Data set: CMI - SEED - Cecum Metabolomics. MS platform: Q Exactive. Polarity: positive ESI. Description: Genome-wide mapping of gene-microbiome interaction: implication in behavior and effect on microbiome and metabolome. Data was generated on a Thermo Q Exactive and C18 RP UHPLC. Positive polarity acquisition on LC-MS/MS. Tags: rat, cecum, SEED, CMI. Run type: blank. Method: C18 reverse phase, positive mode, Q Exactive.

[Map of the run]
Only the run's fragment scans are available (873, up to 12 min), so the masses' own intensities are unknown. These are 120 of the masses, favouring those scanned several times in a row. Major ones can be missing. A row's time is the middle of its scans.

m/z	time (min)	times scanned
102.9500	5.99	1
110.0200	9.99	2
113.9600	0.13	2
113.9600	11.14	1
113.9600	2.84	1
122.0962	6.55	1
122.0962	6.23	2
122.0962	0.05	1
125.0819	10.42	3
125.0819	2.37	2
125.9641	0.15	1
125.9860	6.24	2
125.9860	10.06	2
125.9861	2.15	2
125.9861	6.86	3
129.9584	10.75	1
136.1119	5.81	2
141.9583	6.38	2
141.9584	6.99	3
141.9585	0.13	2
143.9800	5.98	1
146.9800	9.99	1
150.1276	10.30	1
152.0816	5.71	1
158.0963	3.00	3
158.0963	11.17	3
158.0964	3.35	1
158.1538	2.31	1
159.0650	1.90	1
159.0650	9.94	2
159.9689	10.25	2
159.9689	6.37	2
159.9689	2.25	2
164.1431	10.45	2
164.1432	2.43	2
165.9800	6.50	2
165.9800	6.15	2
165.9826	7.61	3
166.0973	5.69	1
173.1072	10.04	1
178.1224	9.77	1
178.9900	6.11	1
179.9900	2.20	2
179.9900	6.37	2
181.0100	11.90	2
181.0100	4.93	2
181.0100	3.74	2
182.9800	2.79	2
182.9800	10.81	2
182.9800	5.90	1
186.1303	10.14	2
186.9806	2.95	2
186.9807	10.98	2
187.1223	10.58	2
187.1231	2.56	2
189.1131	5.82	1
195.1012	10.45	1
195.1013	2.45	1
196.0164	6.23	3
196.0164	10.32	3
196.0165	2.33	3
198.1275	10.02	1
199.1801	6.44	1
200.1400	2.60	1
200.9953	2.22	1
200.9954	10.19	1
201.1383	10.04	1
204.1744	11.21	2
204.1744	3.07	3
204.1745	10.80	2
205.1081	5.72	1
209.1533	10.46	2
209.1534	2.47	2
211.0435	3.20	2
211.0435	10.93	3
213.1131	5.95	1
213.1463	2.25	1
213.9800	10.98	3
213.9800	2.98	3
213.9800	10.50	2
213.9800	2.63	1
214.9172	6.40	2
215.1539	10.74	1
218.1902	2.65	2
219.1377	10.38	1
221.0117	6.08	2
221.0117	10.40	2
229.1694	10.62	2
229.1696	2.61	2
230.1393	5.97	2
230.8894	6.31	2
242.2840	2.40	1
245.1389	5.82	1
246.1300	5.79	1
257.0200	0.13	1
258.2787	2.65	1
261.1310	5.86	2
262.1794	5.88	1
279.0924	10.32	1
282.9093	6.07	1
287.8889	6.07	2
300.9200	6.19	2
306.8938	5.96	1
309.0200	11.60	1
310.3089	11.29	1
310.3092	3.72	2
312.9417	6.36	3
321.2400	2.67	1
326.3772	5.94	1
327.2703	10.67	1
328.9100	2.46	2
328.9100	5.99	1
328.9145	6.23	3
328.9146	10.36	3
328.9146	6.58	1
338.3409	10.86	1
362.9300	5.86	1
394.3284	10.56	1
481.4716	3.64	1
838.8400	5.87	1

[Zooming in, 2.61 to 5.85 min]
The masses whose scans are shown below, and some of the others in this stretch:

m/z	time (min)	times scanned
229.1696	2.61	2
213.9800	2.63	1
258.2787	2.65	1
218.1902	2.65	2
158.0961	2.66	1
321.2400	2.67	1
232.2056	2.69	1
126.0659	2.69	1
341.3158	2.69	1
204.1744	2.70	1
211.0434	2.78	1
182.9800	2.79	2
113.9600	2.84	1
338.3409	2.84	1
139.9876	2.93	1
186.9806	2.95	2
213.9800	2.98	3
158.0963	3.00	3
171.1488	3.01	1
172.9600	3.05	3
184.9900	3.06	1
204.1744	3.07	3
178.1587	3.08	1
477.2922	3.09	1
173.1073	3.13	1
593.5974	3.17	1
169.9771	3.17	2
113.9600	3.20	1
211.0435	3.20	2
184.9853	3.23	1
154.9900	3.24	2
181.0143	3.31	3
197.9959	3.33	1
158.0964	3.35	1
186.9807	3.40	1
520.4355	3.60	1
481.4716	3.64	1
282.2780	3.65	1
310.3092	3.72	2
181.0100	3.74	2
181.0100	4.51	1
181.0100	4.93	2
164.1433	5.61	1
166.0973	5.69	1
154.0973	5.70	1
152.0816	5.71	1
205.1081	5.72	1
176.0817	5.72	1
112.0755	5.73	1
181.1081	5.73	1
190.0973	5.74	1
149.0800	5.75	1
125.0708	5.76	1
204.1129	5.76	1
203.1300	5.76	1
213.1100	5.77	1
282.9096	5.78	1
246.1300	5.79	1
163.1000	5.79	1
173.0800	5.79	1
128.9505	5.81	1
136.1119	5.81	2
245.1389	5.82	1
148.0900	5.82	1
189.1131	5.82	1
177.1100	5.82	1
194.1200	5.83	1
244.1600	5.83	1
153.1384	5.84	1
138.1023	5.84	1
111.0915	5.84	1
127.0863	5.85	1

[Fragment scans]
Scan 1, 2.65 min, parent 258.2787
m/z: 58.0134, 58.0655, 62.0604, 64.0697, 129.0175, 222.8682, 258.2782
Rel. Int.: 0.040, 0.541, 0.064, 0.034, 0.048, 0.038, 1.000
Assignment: The ion is C16H36NO+.

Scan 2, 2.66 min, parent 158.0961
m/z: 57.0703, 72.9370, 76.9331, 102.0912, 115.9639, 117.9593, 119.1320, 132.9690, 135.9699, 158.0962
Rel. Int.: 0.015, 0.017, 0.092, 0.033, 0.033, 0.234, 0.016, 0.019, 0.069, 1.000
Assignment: Likely inorganic or metal-containing ion.

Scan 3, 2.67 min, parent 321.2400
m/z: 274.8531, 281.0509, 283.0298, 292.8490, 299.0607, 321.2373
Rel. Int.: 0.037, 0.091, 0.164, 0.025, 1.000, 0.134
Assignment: Likely siloxane background ion.

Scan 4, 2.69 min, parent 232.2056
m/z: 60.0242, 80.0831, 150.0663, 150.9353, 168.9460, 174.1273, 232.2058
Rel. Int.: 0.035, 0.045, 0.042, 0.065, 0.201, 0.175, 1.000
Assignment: Tentative composition C16H26N+. A better scan would help confirm this.

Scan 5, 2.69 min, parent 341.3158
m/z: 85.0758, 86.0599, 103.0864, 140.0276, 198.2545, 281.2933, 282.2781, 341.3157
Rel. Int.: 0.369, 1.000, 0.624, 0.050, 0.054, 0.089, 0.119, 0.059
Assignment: Likely formula C20H40N2O2 ([M+H]+, ion C20H41N2O2+).
Candidates for C20H40N2O2 [M+H]+, with the chance of each: 20% CCCCCCCCCCCCCCCC(=O)NCCNC(C)=O (in silico) | 80% not listed

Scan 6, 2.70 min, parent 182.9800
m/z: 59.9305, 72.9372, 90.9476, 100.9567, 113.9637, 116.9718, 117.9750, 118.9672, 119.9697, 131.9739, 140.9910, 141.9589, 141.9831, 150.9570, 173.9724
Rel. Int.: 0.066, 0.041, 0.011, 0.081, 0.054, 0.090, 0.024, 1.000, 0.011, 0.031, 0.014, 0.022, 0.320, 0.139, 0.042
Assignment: Likely inorganic or metal-containing ion.

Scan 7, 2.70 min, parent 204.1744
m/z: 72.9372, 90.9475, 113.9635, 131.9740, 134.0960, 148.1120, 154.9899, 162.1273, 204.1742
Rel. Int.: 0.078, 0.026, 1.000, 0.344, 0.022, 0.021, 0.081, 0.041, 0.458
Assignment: Tentative composition C14H22N+. This spectrum alone may not be enough to confirm it. Much of the strong signal is not assigned to this ion.

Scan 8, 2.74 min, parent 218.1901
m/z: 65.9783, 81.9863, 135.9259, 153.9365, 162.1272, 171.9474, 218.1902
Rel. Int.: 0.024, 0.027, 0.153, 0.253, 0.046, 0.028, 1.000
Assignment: Likely inorganic or metal-containing ion.

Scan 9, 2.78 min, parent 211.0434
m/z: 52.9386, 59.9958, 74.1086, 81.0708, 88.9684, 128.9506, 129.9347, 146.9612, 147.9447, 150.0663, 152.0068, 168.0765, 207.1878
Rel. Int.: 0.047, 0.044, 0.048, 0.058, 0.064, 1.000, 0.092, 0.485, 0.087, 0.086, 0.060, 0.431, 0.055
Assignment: Likely inorganic or metal-containing ion.

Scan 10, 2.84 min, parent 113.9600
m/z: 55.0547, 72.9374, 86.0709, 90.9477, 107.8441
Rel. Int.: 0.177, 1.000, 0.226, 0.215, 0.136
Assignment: Likely inorganic or metal-containing ion. A better scan would help confirm this.

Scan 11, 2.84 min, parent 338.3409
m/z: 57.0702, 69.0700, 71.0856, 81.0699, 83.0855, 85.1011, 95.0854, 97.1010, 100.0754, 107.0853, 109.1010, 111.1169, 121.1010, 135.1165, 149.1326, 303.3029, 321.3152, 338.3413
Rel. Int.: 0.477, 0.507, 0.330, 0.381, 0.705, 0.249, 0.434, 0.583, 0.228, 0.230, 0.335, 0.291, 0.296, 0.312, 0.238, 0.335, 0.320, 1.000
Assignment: Likely formula C22H43NO ([M+H]+, ion C22H44NO+). Likely class: Fatty Acyls.

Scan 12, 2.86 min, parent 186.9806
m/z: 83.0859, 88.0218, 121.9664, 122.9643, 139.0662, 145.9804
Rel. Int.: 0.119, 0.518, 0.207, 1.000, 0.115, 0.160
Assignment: Likely inorganic or metal-containing ion. A better scan would help confirm this.

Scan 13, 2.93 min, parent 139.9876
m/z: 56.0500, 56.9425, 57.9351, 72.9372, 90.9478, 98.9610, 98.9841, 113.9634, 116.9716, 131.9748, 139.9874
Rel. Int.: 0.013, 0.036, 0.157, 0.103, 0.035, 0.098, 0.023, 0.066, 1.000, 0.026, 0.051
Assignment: Likely nickel adduct ion: NiC4H6N2+.

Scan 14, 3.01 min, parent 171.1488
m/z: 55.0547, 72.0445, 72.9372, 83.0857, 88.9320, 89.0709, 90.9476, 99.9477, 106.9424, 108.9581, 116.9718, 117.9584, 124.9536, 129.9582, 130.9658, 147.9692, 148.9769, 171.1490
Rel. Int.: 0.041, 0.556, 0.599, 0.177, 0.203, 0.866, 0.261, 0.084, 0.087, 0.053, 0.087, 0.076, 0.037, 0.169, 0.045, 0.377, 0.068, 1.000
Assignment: The ion is C9H19N2O+. A better scan would help confirm this.

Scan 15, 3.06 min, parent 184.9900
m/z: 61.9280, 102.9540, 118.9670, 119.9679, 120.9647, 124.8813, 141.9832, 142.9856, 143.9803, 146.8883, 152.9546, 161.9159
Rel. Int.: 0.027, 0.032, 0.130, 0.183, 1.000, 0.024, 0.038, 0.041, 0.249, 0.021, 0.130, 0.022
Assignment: Likely inorganic or metal-containing ion.

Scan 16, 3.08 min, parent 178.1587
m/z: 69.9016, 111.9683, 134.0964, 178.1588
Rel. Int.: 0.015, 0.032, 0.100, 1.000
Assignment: Likely formula C12H19N ([M+H]+, ion C12H20N+).

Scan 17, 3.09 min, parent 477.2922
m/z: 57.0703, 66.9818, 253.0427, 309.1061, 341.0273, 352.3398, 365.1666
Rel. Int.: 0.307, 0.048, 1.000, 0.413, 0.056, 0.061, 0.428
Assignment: Tentative composition C28H43FO3P+.
Candidates for C28H42FO3P [M+H]+, with the chance of each: 35% CC(C)(C)c1ccc(OP(=O)(F)Oc2ccc(C(C)(C)C)cc2C(C)(C)C)c(C(C)(C)C)c1 | 65% not listed

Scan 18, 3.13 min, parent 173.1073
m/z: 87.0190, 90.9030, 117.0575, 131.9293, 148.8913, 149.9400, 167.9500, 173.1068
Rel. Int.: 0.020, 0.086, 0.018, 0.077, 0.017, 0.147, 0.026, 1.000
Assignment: Likely inorganic or metal-containing ion.

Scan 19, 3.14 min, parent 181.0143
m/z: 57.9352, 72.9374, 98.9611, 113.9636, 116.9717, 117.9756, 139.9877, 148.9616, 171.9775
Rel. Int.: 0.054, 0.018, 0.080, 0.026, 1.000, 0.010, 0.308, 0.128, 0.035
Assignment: Likely inorganic or metal-containing ion.

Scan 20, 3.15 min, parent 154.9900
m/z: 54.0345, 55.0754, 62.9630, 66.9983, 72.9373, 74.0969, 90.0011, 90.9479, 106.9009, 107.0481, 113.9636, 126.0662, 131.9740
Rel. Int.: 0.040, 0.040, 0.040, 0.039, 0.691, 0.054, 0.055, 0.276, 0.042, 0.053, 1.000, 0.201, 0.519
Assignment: Likely inorganic or metal-containing ion.

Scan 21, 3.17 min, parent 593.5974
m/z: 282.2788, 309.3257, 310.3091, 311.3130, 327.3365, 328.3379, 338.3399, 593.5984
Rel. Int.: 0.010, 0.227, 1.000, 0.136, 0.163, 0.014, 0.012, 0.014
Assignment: [M+H]+ of C38H76N2O2; a weak lead is CCCCCCCCCCCCCCCCCC(=O)NCCNC(=O)CCCCCCCCCCCCCCCCC or something close to it. Likely class: Fatty Acyls.
Candidates for C38H76N2O2 [M+H]+, with the chance of each: 44% CCCCCCCCCCCCCCCCCC(=O)NCCNC(=O)CCCCCCCCCCCCCCCCC | 56% not listed

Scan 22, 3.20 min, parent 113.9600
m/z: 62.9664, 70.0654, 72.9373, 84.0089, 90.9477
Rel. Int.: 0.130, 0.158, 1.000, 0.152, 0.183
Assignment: Likely inorganic or metal-containing ion.

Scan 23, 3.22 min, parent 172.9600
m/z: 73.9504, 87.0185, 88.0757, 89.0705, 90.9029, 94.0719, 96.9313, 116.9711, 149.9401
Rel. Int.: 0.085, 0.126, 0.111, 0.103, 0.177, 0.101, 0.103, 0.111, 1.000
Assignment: Likely inorganic or metal-containing ion.

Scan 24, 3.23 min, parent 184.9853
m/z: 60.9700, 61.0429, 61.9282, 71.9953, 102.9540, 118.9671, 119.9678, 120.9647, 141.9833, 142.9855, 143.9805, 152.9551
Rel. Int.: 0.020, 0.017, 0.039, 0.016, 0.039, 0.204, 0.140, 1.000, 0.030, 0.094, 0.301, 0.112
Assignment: Likely inorganic or metal-containing ion.

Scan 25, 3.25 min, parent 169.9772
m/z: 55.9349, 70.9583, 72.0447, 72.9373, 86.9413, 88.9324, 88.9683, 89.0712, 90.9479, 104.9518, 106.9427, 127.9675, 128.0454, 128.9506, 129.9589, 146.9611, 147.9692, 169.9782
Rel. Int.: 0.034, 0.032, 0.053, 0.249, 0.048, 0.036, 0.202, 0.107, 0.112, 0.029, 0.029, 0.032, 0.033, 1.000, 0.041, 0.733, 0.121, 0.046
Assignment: Likely inorganic or metal-containing ion.

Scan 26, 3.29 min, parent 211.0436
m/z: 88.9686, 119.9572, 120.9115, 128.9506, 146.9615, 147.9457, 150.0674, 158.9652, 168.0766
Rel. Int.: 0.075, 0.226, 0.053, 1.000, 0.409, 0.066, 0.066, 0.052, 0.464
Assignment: Likely inorganic or metal-containing ion.

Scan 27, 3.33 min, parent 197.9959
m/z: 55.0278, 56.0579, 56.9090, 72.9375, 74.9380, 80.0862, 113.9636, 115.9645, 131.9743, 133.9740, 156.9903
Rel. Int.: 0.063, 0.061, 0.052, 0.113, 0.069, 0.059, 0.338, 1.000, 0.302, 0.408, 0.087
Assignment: Likely inorganic or metal-containing ion.

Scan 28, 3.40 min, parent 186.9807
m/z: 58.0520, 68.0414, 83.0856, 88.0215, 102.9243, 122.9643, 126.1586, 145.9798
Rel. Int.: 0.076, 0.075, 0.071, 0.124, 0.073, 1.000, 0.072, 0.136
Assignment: Likely inorganic or metal-containing ion. A better scan would help confirm this.

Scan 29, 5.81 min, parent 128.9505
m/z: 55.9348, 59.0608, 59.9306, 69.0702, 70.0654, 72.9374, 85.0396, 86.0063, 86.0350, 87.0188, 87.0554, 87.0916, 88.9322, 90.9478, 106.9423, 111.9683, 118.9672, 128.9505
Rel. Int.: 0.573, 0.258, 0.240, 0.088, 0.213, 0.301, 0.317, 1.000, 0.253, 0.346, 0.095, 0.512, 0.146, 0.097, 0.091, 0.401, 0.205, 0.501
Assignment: Likely inorganic or metal-containing ion. A better scan would help confirm this.

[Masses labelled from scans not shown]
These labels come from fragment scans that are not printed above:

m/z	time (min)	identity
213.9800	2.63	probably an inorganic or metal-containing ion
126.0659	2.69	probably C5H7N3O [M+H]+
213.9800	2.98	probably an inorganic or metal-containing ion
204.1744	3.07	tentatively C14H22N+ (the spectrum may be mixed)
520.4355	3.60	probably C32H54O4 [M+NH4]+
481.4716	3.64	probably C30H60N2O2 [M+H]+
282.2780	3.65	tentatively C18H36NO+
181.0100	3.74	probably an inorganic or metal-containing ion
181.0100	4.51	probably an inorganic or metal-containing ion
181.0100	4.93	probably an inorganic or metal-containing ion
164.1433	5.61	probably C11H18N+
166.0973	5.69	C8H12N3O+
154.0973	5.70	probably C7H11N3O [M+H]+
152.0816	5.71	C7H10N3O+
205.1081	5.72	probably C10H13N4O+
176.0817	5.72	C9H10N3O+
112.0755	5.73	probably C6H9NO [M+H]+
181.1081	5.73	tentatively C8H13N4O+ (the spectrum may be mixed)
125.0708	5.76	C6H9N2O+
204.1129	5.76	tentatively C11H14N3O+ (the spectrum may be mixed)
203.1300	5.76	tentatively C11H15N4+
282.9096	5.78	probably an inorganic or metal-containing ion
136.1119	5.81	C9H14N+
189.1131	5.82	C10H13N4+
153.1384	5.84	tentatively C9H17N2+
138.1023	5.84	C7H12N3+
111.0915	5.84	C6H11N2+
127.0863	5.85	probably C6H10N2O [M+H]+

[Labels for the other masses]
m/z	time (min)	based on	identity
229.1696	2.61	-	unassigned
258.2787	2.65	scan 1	C16H36NO+
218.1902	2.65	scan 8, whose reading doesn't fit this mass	unassigned
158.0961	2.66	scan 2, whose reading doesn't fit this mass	unassigned
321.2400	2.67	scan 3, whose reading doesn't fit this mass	unassigned
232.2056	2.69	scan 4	tentatively C16H26N+
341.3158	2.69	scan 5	probably C20H40N2O2 [M+H]+
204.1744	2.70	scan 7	tentatively C14H22N+ (the spectrum may be mixed)
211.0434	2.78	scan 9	probably an inorganic or metal-containing ion
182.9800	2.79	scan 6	probably an inorganic or metal-containing ion
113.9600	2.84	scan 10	probably an inorganic or metal-containing ion
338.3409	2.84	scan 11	probably C22H43NO [M+H]+
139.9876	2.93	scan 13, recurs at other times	probably a nickel adduct ion (perhaps background, or a peak's tail)
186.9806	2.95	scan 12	probably an inorganic or metal-containing ion
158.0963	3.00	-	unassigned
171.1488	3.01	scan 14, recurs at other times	probably C9H19N2O+ (perhaps background, or a peak's tail)
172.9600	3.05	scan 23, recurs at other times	probably an inorganic or metal-containing ion (perhaps background, or a peak's tail)
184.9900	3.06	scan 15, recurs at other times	probably an inorganic or metal-containing ion (perhaps background, or a peak's tail)
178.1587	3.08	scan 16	probably C12H19N [M+H]+
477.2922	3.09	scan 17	tentatively C28H43FO3P+
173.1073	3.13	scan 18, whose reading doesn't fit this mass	unassigned
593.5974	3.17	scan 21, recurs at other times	tentatively CCCCCCCCCCCCCCCCCC(=O)NCCNC(=O)CCCCCCCCCCCCCCCCC or an isomer, C38H76N2O2 [M+H]+, usually a lab contaminant (perhaps background, or a peak's tail)
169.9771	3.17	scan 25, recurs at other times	probably an inorganic or metal-containing ion (perhaps background, or a peak's tail)
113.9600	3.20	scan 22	probably an inorganic or metal-containing ion
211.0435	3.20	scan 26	probably an inorganic or metal-containing ion
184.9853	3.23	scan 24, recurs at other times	probably an inorganic or metal-containing ion (perhaps background, or a peak's tail)
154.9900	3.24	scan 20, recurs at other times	probably an inorganic or metal-containing ion (perhaps background, or a peak's tail)
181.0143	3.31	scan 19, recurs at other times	probably an inorganic or metal-containing ion (perhaps background, or a peak's tail)
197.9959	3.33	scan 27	probably an inorganic or metal-containing ion
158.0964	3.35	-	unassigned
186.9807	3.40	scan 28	probably an inorganic or metal-containing ion
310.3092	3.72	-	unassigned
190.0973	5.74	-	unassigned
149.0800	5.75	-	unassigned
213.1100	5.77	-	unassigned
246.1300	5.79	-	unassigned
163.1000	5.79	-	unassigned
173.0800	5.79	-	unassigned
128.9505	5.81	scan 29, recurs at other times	probably an inorganic or metal-containing ion (perhaps background, or a peak's tail)
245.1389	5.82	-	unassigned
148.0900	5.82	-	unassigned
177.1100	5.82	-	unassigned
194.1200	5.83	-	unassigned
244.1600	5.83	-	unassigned